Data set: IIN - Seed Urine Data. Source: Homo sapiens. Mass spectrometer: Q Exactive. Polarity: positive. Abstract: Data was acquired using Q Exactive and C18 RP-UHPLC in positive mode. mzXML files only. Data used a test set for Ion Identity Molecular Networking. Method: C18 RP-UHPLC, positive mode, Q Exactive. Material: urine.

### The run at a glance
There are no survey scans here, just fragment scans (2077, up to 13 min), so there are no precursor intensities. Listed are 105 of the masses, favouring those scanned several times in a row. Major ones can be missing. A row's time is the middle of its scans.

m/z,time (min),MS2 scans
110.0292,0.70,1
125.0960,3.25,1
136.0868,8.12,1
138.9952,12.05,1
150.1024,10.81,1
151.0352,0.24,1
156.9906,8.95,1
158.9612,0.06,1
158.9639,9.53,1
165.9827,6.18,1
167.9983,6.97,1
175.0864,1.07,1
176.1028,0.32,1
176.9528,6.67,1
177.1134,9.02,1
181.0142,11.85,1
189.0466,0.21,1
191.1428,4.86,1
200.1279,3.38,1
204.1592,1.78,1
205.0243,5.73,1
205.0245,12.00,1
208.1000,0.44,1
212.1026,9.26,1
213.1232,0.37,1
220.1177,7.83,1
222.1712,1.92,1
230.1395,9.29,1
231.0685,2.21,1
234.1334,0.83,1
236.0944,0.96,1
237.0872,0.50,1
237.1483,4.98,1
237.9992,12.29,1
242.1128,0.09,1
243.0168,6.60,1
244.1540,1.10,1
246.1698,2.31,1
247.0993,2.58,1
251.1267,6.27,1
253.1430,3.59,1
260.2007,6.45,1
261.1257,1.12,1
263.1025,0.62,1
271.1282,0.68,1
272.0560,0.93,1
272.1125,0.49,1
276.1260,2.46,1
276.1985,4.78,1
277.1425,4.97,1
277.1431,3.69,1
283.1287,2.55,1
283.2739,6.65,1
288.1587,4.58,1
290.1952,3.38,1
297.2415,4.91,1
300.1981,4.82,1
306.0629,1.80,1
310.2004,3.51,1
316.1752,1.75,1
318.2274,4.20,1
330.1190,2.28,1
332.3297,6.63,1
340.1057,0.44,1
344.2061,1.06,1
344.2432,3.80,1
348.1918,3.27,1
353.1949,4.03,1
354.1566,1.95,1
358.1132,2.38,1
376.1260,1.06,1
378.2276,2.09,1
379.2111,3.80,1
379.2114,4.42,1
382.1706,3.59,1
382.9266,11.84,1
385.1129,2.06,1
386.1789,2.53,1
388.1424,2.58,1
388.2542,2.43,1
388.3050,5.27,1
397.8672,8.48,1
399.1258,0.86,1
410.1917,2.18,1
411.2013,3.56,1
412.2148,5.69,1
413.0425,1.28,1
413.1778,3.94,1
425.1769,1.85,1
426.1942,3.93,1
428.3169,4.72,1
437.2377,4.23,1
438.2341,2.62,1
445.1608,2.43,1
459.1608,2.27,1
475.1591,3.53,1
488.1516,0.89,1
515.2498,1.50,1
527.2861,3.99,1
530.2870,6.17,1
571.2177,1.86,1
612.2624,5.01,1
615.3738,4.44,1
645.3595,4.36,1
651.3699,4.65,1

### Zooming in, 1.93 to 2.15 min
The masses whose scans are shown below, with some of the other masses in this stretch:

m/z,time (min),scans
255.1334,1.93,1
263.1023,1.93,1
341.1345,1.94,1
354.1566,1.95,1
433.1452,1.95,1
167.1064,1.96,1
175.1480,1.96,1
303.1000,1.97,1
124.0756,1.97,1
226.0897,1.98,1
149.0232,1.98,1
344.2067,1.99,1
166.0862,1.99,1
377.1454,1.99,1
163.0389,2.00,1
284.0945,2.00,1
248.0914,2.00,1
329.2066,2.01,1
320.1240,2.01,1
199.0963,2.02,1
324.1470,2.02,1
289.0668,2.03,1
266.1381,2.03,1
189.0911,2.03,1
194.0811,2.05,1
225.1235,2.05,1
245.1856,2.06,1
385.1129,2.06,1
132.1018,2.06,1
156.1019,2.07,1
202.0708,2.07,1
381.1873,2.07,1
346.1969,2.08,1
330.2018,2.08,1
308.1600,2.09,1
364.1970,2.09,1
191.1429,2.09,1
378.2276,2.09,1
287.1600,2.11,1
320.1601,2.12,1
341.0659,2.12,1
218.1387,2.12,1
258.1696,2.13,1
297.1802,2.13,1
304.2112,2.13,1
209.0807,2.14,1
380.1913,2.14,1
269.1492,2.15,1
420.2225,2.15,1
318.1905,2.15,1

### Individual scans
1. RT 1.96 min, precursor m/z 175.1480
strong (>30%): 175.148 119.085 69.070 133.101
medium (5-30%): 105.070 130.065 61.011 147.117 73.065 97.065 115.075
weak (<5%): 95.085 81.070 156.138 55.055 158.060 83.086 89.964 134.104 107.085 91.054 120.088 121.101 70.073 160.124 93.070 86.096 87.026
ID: The ion is C13H19+. (p = 0.98).
Assigned peaks: 55.055: C4H7+ (C9H12 lost); 69.070: C5H9+ (C8H10 lost); 81.070: C6H9+ (C7H10 lost); 83.086: C6H11+ (C7H8 lost); 91.054: C7H7+ (C6H12 lost); 95.085: C7H11+ (C6H8 lost); 105.070: C8H9+ (C5H10 lost); 107.085: C8H11+ (C5H8 lost); 119.085: C9H11+ (C4H8 lost); 133.101: C10H13+ (C3H6 lost); 147.117: C11H15+ (C2H4 lost); 175.148: C13H19+ precursor

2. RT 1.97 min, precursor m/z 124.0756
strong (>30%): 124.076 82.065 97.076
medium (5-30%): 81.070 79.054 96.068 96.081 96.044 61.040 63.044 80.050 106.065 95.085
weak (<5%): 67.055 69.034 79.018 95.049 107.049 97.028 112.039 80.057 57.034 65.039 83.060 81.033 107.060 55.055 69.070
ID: The ion is C7H10NO+. (p = 0.98).
Assigned peaks: 57.034: C3H5O+ (C4H5N lost); 65.039: C5H5+ (C2H5NO lost); 67.055: C5H7+ (C2H3NO lost); 69.034: C4H5O+ (C3H5N lost); 79.018: C5H3O+ (C2H7N lost); 79.054: C6H7+ (CH3NO lost); 80.050: C5H6N+ (C2H4O lost); 81.033: C5H5O+ (C2H5N lost); 81.070: C6H9+ (HNCO lost); 82.065: C5H8N+ (C2H2O lost); 95.049: C6H7O+ (CH3N lost); 96.044: C5H6NO+ (C2H4 lost); 96.081: C6H10N+ (CO lost); 106.065: C7H8N+ (H2O lost); 107.049: C7H7O+ (NH3 lost); 124.076: C7H10NO+ precursor

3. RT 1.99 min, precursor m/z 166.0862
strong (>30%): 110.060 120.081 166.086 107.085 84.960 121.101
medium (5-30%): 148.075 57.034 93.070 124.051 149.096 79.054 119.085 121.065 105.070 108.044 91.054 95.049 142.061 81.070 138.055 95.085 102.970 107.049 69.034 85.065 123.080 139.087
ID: C9H12NO2+; most likely C9H11NO2 as [M+H]+. No structure assigned. (p = 1.00).
Assigned peaks: 57.034: C3H5O+ (C6H7NO lost); 69.034: C4H5O+ (C5H7NO lost); 79.054: C6H7+ (C3H5NO2 lost); 81.070: C6H9+ (C3H3NO2 lost); 85.065: C5H9O+ (C4H3NO lost); 91.054: C7H7+ (C2H5NO2 lost); 93.070: C7H9+ (C2H3NO2 lost); 95.049: C6H7O+ (C3H5NO lost); 95.085: C7H11+ (C2HNO2 lost); 105.070: C8H9+ (CH3NO2 lost); 107.049: C7H7O+ (C2H5NO lost); 107.085: C8H11+ (CHNO2 lost); 108.044: C6H6NO+ (C3H6O lost); 110.060: C6H8NO+ (C3H4O lost); 120.081: C8H10N+ (CH2O2 lost); 121.065: C8H9O+ (CH3NO lost); 123.080: C8H11O+ (HNCO lost); 138.055: C7H8NO2+ (C2H4 lost); 148.075: C9H10NO+ (H2O lost); 166.086: C9H12NO2+ precursor
Possible structures for C9H11NO2 [M+H]+ (probability): parapropamol, CCC(=O)Nc1ccc(O)cc1 23%; Phenylalanine, NC(Cc1ccccc1)C(=O)O 7%; something else 70%

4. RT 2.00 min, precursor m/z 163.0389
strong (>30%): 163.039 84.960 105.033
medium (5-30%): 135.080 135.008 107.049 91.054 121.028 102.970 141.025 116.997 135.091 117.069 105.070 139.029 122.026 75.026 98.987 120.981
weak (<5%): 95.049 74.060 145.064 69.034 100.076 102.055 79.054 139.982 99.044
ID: Losses from the precursor: C2H4 to 135.008, C2H2O to 121.028, C2H6O to 116.997. Fragments with one fitting formula: 107.049 C7H7O+, 102.055 C4H8NO2+, 100.076 C5H10NO+, 99.044 C5H7O2+, 91.054 C7H7+, 74.060 C3H8NO+, 69.034 C4H5O+. Possible markers: 91.054 (benzyl or tropylium). No formula scored well. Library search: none.

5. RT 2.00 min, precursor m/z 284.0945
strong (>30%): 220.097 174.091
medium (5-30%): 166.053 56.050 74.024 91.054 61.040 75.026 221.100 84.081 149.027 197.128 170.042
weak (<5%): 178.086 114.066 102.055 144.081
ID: C13H18NO4S+; most likely C13H17NO4S as [M+H]+. No structure assigned. (p = 0.99). Class: Carboxylic acids and derivatives.
Assigned peaks: 56.050: C3H6N+; 74.024: C2H4NO2+; 75.026: C3H7S+; 84.081: C5H10N+; 91.054: C7H7+ (C6H11NO4S lost); 149.027: C5H9O3S+ (C8H9NO lost); 166.053: C5H12NO3S+ (C8H6O lost); 174.091: C11H12NO+ (C2H6O3S lost); 178.086: C10H12NO2+ (C3H6O2S lost); 220.097: C12H14NO3+ (CH4OS lost)
Possible structures for C13H17NO4S [M+H]+ (probability): 4-methylsulfinyl-2-[(2-phenylacetyl)amino]butanoic acid, CS(=O)CCC(NC(=O)Cc1ccccc1)C(=O)O (in silico) 22%; something else 78%

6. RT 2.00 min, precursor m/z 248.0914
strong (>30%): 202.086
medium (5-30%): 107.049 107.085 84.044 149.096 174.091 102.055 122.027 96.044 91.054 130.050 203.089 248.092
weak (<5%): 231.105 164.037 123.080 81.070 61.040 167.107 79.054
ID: C13H14NO4+; most likely C13H13NO4 as [M+H]+. No structure assigned. (p = 0.72).
Assigned peaks: 84.044: C4H6NO+ (C9H8O3 lost); 91.054: C7H7+ (C6H7NO4 lost); 96.044: C5H6NO+ (C8H8O3 lost); 102.055: C4H8NO2+ (C9H6O2 lost); 107.049: C7H7O+ (C6H7NO3 lost); 107.085: C8H11+ (C5H3NO4 lost); 130.050: C5H8NO3+ (C8H6O lost); 149.096: C10H13O+ (C3HNO3 lost); 174.091: C11H12NO+ (C2H2O3 lost); 202.086: C12H12NO2+ (CH2O2 lost); 248.092: C13H14NO4+ precursor

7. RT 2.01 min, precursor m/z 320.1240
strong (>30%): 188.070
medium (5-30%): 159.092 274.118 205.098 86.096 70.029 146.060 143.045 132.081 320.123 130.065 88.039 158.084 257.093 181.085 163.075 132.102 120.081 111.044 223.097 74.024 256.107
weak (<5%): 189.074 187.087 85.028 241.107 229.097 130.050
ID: C15H18N3O5+; most likely C15H17N3O5 as [M+H]+. No structure assigned. (p = 0.97). Class: Carboxylic acids and derivatives.
Assigned peaks: 70.029: C3H4NO+; 74.024: C2H4NO2+; 85.028: C4H5O2+; 86.096: C5H12N+; 88.039: C3H6NO2+; 111.044: C6H7O2+; 120.081: C8H10N+; 130.050: C5H8NO3+ (C10H10N2O2 lost); 130.065: C9H8N+ (C6H10N2O5 lost); 132.081: C9H10N+ (C6H8N2O5 lost); 143.045: C5H7N2O3+ (C10H11NO2 lost); 146.060: C9H8NO+ (C6H10N2O4 lost); 159.092: C10H11N2+ (C5H7NO5 lost); 163.075: C10H11O2+ (C5H7N3O3 lost); 181.085: C10H13O3+ (C5H5N3O2 lost); 187.087: C11H11N2O+ (C4H7NO4 lost); 188.070: C11H10NO2+ (C4H8N2O3 lost); 205.098: C11H13N2O2+ (C4H5NO3 lost); 223.097: C12H15O4+ (C3H3N3O lost); 229.097: C13H13N2O2+ (C2H5NO3 lost); 257.093: C14H13N2O3+ (CH5NO2 lost); 274.118: C14H16N3O3+ (CH2O2 lost); 320.123: C15H18N3O5+ precursor
Possible structures for C15H17N3O5 [M+H]+ (probability): aspartyltryptophan, NC(CC(=O)O)C(=O)NC(Cc1c[nH]c2ccccc12)C(=O)O 44%; something else 56%

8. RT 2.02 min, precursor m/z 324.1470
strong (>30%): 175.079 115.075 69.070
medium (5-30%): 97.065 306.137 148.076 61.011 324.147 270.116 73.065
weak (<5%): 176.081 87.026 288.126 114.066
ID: C13H26NO6S+ fits the precursor's mass; [M+H]+ of C13H25NO6S. Structure not assigned.
Assigned peaks: 61.011: C2H5S+; 69.070: C5H9+; 73.065: C4H9O+; 87.026: C4H7S+; 97.065: C6H9O+; 115.075: C6H11O2+; 148.076: C9H10NO+; 175.079: C8H15O2S+ (C5H11NO4 lost); 270.116: C13H20NO3S+ (3 H2O lost); 306.137: C13H24NO5S+ (H2O lost); 324.147: C13H26NO6S+ precursor

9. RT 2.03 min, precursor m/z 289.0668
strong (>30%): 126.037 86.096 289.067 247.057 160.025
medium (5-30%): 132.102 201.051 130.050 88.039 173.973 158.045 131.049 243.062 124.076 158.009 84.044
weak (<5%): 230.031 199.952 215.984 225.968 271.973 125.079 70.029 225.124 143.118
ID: C11H17N2O3S2+; most likely C11H16N2O3S2 as [M+H]+. No structure assigned. (p = 0.88).
Assigned peaks: 84.044: C4H6NO+; 86.096: C5H12N+; 88.039: C3H6NO2+; 124.076: C7H10NO+ (C4H7NO2S2 lost); 126.037: C6H8NS+ (C5H9NO3S lost); 130.050: C5H8NO3+ (C6H9NS2 lost); 131.049: C9H7O+; 132.102: C6H14NO2+ (C5H3NOS2 lost); 158.009: C6H8NS2+ (C5H9NO3 lost); 160.025: C6H10NS2+ (C5H7NO3 lost); 201.051: C8H13N2S2+ (C3H4O3 lost); 230.031: C9H12NO2S2+ (C2H5NO lost); 243.062: C10H15N2OS2+ (CH2O2 lost); 247.057: C9H15N2O2S2+ (C2H2O lost); 289.067: C11H17N2O3S2+ precursor

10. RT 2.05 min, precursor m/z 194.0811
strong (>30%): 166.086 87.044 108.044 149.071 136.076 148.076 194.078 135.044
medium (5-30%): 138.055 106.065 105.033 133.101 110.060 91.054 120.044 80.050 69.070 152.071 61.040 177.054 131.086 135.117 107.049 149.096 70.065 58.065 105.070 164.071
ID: C10H12NO3+; most likely C10H11NO3 as [M+H]+. No structure assigned. (p = 0.78).
Assigned peaks: 58.065: C3H8N+ (C7H4O3 lost); 69.070: C5H9+ (C5H3NO3 lost); 70.065: C4H8N+ (C6H4O3 lost); 80.050: C5H6N+ (C5H6O3 lost); 87.044: C4H7O2+ (C6H5NO lost); 91.054: C7H7+ (C3H5NO3 lost); 105.033: C7H5O+ (C3H7NO2 lost); 105.070: C8H9+ (C2H3NO3 lost); 106.065: C7H8N+ (C3H4O3 lost); 107.049: C7H7O+ (C3H5NO2 lost); 108.044: C6H6NO+ (C4H6O2 lost); 110.060: C6H8NO+ (C4H4O2 lost); 120.044: C7H6NO+ (C3H6O2 lost); 135.044: C8H7O2+ (C2H5NO lost); 136.076: C8H10NO+ (C2H2O2 lost); 138.055: C7H8NO2+ (C3H4O lost); 148.076: C9H10NO+ (CH2O2 lost); 152.071: C8H10NO2+ (C2H2O lost); 164.071: C9H10NO2+ (CH2O lost); 166.086: C9H12NO2+ (CO lost); 177.054: C10H9O3+ (NH3 lost)
Possible structures for C10H11NO3 [M+H]+ (probability): Phenylacetylglycine, O=C(O)CNC(=O)Cc1ccccc1 26%; something else 74%

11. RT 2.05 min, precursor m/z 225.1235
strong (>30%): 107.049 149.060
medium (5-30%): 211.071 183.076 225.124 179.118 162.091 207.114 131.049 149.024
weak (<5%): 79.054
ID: The ion is C11H17N2O3+. (p = 0.98).
Assigned peaks: 107.049: C7H7O+ (C4H10N2O2 lost); 131.049: C9H7O+; 149.060: C9H9O2+ (C2H8N2O lost); 162.091: C10H12NO+ (CH5NO2 lost); 179.118: C10H15N2O+ (CH2O2 lost); 183.076: C8H11N2O3+ (C3H6 lost); 207.114: C11H15N2O2+ (H2O lost); 225.124: C11H17N2O3+ precursor

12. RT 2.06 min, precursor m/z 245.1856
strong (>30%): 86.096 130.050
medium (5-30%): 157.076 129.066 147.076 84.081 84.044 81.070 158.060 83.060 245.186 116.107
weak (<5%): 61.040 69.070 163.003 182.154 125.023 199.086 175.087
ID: C12H25N2O3+; most likely C12H24N2O3 as [M+H]+. No structure assigned. (p = 0.95). Class: Carboxylic acids and derivatives.
Assigned peaks: 69.070: C5H9+ (C7H16N2O3 lost); 81.070: C6H9+ (C6H16N2O3 lost); 83.060: C4H7N2+ (C8H18O3 lost); 84.044: C4H6NO+ (C8H19NO2 lost); 84.081: C5H10N+ (C7H15NO3 lost); 86.096: C5H12N+ (C7H13NO3 lost); 116.107: C6H14NO+ (C6H11NO2 lost); 125.023: C6H5O3+; 129.066: C5H9N2O2+ (C7H16O lost); 130.050: C5H8NO3+ (C7H17N lost); 147.076: C5H11N2O3+ (C7H14 lost); 182.154: C11H20NO+ (CH5NO2 lost); 245.186: C12H25N2O3+ precursor

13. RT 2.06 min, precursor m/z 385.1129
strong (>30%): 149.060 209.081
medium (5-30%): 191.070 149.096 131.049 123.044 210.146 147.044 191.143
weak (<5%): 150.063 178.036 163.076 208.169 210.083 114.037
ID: The ion is C17H21O10+. (p = 0.99).
Assigned peaks: 123.044: C7H7O2+; 131.049: C9H7O+; 147.044: C9H7O2+; 149.060: C9H9O2+; 149.096: C10H13O+; 163.076: C10H11O2+; 191.070: C11H11O3+ (C6H10O7 lost); 191.143: C13H19O+ (C4H2O9 lost); 209.081: C11H13O4+ (C6H8O6 lost)

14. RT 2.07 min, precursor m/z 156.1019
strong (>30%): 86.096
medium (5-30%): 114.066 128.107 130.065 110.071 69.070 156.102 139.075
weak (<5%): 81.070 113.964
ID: The ion is C8H14NO2+. (p = 1.00).
Assigned peaks: 69.070: C5H9+ (C3H5NO2 lost); 86.096: C5H12N+ (C3H2O2 lost); 128.107: C7H14NO+ (CO lost); 139.075: C8H11O2+ (NH3 lost); 156.102: C8H14NO2+ precursor
Possible structures (probability): N-Acetyl-allo-isoleucine, CCC(C)C(NC(C)=O)C(=O)O as [M+H-H2O]+ 12%; 4-butyl-2-methyl-4H-1,3-oxazol-5-one, CCCCC1N=C(C)OC1=O as [M+H]+ 7%; N-acetyl-l-leucine, CC(=O)NC(CC(C)C)C(=O)O as [M+H-H2O]+ 6%; 4-[(2S)-butan-2-yl]-2-methyl-4H-1,3-oxazol-5-one, CCC(C)C1N=C(C)OC1=O as [M+H]+ 5%; 2-methyl-4-(2-methylpropyl)-4H-1,3-oxazol-5-one, CC1=NC(CC(C)C)C(=O)O1 as [M+H]+ 4%; something else 66%

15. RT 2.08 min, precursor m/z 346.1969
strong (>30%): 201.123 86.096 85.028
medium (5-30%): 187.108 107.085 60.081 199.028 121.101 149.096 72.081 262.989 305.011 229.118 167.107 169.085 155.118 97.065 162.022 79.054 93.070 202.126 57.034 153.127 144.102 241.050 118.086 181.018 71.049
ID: Tentative composition C15H28N3O6+. (p = 0.83).
Assigned peaks: 57.034: C3H5O+; 60.081: C3H10N+; 71.049: C4H7O+; 72.081: C4H10N+; 79.054: C6H7+; 85.028: C4H5O2+; 86.096: C5H12N+; 93.070: C7H9+; 97.065: C6H9O+; 107.085: C8H11+; 118.086: C5H12NO2+; 121.101: C9H13+; 144.102: C7H14NO2+; 149.096: C10H13O+ (C5H15N3O5 lost); 153.127: C10H17O+ (C5H11N3O5 lost); 155.118: C8H15N2O+ (C7H13NO5 lost); 167.107: C10H15O2+ (C5H13N3O4 lost); 169.085: C9H13O3+ (C6H15N3O3 lost); 187.108: C8H15N2O3+ (C7H13NO3 lost); 201.123: C9H17N2O3+ (C6H11NO3 lost); 229.118: C10H17N2O4+ (C5H11NO2 lost)
Possible structures for C15H27N3O6 [M+H]+ (probability): Leu-Asp-Val, CC(C)CC(N)C(=O)NC(CC(=O)O)C(=O)NC(C(=O)O)C(C)C 19%; Asp-Ile-Val, CCC(C)C(NC(=O)C(N)CC(=O)O)C(=O)NC(C(=O)O)C(C)C 11%; Ile-Asp-Val, CCC(C)C(N)C(=O)NC(CC(=O)O)C(=O)NC(C(=O)O)C(C)C 9%; Asp-Leu-Val, CC(C)CC(NC(=O)C(N)CC(=O)O)C(=O)NC(C(=O)O)C(C)C 7%; Val-Asp-Ile, CCC(C)C(NC(=O)C(CC(=O)O)NC(=O)C(N)C(C)C)C(=O)O 4%; something else 50%

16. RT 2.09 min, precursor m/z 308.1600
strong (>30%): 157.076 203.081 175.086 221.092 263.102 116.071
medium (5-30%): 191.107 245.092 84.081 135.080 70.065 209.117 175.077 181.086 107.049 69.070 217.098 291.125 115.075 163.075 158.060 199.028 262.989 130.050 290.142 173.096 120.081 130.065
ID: Formula only (level 4): C15H21N3O4, [M+H]+.
Assigned peaks: 69.070: C5H9+; 70.065: C4H8N+; 84.081: C5H10N+; 107.049: C7H7O+; 115.075: C6H11O2+ (C9H11N3O2 lost); 116.071: C5H10NO2+ (C10H12N2O2 lost); 120.081: C8H10N+ (C7H12N2O4 lost); 130.050: C5H8NO3+ (C10H14N2O lost); 130.065: C9H8N+ (C6H14N2O4 lost); 135.080: C9H11O+ (C6H11N3O3 lost); 157.076: C10H9N2+ (C5H13NO4 lost); 158.060: C10H8NO+ (C5H14N2O3 lost); 163.075: C10H11O2+ (C5H11N3O2 lost); 173.096: C12H13O+ (C3H9N3O3 lost); 175.086: C10H11N2O+ (C5H11NO3 lost); 181.086: C10H13O3+ (C5H9N3O lost); 191.107: C12H15O2+ (C3H7N3O2 lost); 203.081: C11H11N2O2+ (C4H11NO2 lost); 209.117: C12H17O3+ (C3H5N3O lost); 217.098: C12H13N2O2+ (C3H9NO2 lost); 221.092: C11H13N2O3+ (C4H9NO lost); 245.092: C13H13N2O3+; 263.102: C13H15N2O4+ (C2H7N lost)

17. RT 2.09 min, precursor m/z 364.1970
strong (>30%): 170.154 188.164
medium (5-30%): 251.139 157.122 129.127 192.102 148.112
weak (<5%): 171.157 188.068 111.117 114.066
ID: C16H30NO8+; most likely C16H29NO8 as [M+H]+. No structure assigned. (p = 0.92).
Assigned peaks: 111.117: C8H15+; 129.127: C8H17O+; 148.112: C10H14N+; 157.122: C9H17O2+; 170.154: C10H20NO+ (C6H10O7 lost); 188.164: C10H22NO2+ (C6H8O6 lost); 192.102: C11H14NO2+

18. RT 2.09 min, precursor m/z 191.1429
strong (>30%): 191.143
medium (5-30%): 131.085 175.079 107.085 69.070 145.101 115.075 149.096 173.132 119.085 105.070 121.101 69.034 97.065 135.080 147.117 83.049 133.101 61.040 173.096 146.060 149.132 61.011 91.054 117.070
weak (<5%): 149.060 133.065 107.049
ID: The ion is C13H19O+. (p = 1.00).
Assigned peaks: 69.034: C4H5O+ (C9H14 lost); 69.070: C5H9+ (C8H10O lost); 83.049: C5H7O+ (C8H12 lost); 91.054: C7H7+ (C6H12O lost); 97.065: C6H9O+ (C7H10 lost); 105.070: C8H9+ (C5H10O lost); 107.049: C7H7O+ (C6H12 lost); 107.085: C8H11+ (C5H8O lost); 117.070: C9H9+ (C4H10O lost); 119.085: C9H11+ (C4H8O lost); 121.101: C9H13+ (C4H6O lost); 131.085: C10H11+ (C3H8O lost); 133.065: C9H9O+ (C4H10 lost); 133.101: C10H13+ (C3H6O lost); 135.080: C9H11O+ (C4H8 lost); 145.101: C11H13+ (C2H6O lost); 147.117: C11H15+ (C2H4O lost); 149.096: C10H13O+ (C3H6 lost); 149.132: C11H17+ (C2H2O lost); 173.132: C13H17+ (H2O lost); 191.143: C13H19O+ precursor

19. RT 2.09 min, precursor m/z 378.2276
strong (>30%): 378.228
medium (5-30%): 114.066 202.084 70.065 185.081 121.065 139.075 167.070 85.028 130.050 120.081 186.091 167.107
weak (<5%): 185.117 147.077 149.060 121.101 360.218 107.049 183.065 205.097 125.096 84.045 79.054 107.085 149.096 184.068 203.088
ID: Losses from the precursor: H2O to 360.218. Fragments with one fitting formula: 147.077 C5H11N2O3+, 130.050 C5H8NO3+, 125.096 C8H13O+, 121.101 C9H13+, 121.065 C8H9O+, 120.081 C8H10N+, 114.066 C4H8N3O+, 107.085 C8H11+, 107.049 C7H7O+, 85.028 C4H5O2+, 84.045 C4H6NO+, 79.054 C6H7+, 70.065 C4H8N+. Possible markers: 120.081 (phenylalanine immonium), 70.065 (proline immonium). No formula scored well. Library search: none.

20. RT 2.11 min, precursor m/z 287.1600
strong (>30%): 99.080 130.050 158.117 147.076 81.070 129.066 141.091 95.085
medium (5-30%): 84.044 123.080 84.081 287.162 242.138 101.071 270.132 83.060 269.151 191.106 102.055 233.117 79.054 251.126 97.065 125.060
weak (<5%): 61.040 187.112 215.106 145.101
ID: C13H23N2O5+; most likely C13H22N2O5 as [M+H]+. No structure assigned. (p = 0.96). Class: Carboxylic acids and derivatives.
Assigned peaks: 79.054: C6H7+; 81.070: C6H9+; 83.060: C4H7N2+; 84.044: C4H6NO+; 84.081: C5H10N+; 95.085: C7H11+ (C6H12N2O5 lost); 97.065: C6H9O+ (C7H14N2O4 lost); 99.080: C6H11O+ (C7H12N2O4 lost); 101.071: C4H9N2O+ (C9H14O4 lost); 102.055: C4H8NO2+ (C9H15NO3 lost); 123.080: C8H11O+ (C5H12N2O4 lost); 125.060: C7H9O2+ (C6H14N2O3 lost); 129.066: C5H9N2O2+ (C8H14O3 lost); 130.050: C5H8NO3+ (C8H15NO2 lost); 141.091: C8H13O2+ (C5H10N2O3 lost); 145.101: C11H13+; 147.076: C5H11N2O3+ (C8H12O2 lost); 158.117: C8H16NO2+ (C5H7NO3 lost); 191.106: C12H15O2+; 242.138: C12H20NO4+ (CH3NO lost); 270.132: C13H20NO5+ (NH3 lost); 287.162: C13H23N2O5+ precursor

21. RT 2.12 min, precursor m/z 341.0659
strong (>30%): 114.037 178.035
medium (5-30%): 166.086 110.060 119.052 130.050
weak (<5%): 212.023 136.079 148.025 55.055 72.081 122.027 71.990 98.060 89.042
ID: [M+H]+ of C11H20N2O4S3; best candidate, uncertain: Thujan-3-ol, CC(=O)NC(CSC(S)=NCCCC[S+](C)[O-])C(=O)O. (p = 0.62). Class: Carboxylic acids and derivatives.
Assigned peaks: 55.055: C4H7+; 110.060: C6H8NO+; 114.037: C5H8NS+; 119.052: C5H11OS+; 130.050: C5H8NO3+; 136.079: C5H14NOS+; 148.025: C5H10NS2+ (C6H11NO4S lost); 166.086: C9H12NO2+; 178.035: C6H12NOS2+ (C5H9NO3S lost); 212.023: C6H14NOS3+ (C5H7NO3 lost)
Possible structures for C11H20N2O4S3 [M+H]+ (probability): Thujan-3-ol, CC(=O)NC(CSC(S)=NCCCC[S+](C)[O-])C(=O)O 62%; something else 38%

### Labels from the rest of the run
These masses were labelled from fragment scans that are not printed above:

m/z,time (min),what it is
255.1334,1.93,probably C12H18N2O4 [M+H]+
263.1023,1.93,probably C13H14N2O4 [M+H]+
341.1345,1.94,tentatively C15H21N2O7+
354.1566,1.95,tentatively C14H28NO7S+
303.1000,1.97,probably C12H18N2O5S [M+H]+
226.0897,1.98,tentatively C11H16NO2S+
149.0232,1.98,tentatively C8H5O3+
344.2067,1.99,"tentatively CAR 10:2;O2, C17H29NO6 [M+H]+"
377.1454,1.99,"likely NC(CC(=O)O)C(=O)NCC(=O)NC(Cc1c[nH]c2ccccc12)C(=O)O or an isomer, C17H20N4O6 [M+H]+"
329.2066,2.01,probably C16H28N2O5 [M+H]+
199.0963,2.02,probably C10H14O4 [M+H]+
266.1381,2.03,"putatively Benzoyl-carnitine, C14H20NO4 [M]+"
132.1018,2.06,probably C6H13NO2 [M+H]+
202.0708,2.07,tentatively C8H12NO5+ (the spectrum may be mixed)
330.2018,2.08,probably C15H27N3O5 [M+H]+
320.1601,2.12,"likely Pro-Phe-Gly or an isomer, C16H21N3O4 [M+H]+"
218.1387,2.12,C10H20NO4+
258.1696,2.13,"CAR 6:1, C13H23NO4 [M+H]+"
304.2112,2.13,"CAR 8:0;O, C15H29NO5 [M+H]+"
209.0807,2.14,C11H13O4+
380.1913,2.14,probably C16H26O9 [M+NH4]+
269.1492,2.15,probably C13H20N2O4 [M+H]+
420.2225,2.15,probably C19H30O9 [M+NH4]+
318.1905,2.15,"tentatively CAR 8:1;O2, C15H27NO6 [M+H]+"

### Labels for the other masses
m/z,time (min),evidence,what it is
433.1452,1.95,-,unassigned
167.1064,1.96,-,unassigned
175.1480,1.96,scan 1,C13H19+
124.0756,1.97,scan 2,C7H10NO+
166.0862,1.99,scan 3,probably C9H11NO2 [M+H]+
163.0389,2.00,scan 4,unassigned
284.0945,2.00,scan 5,probably C13H17NO4S [M+H]+
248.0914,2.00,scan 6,probably C13H13NO4 [M+H]+
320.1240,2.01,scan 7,probably C15H17N3O5 [M+H]+
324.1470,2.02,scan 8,probably C13H25NO6S [M+H]+
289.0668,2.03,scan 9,probably C11H16N2O3S2 [M+H]+
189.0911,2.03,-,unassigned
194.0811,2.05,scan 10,probably C10H11NO3 [M+H]+
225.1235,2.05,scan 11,C11H17N2O3+
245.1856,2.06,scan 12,probably C12H24N2O3 [M+H]+
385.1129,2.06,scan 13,C17H21O10+
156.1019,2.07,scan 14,C8H14NO2+
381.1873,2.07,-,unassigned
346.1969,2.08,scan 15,tentatively C15H28N3O6+
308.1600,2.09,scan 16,probably C15H21N3O4 [M+H]+
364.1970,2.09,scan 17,probably C16H29NO8 [M+H]+
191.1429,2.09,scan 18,C13H19O+
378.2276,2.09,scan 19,unassigned
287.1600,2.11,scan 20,probably C13H22N2O5 [M+H]+
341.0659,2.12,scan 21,"tentatively Thujan-3-ol, C11H20N2O4S3 [M+H]+"
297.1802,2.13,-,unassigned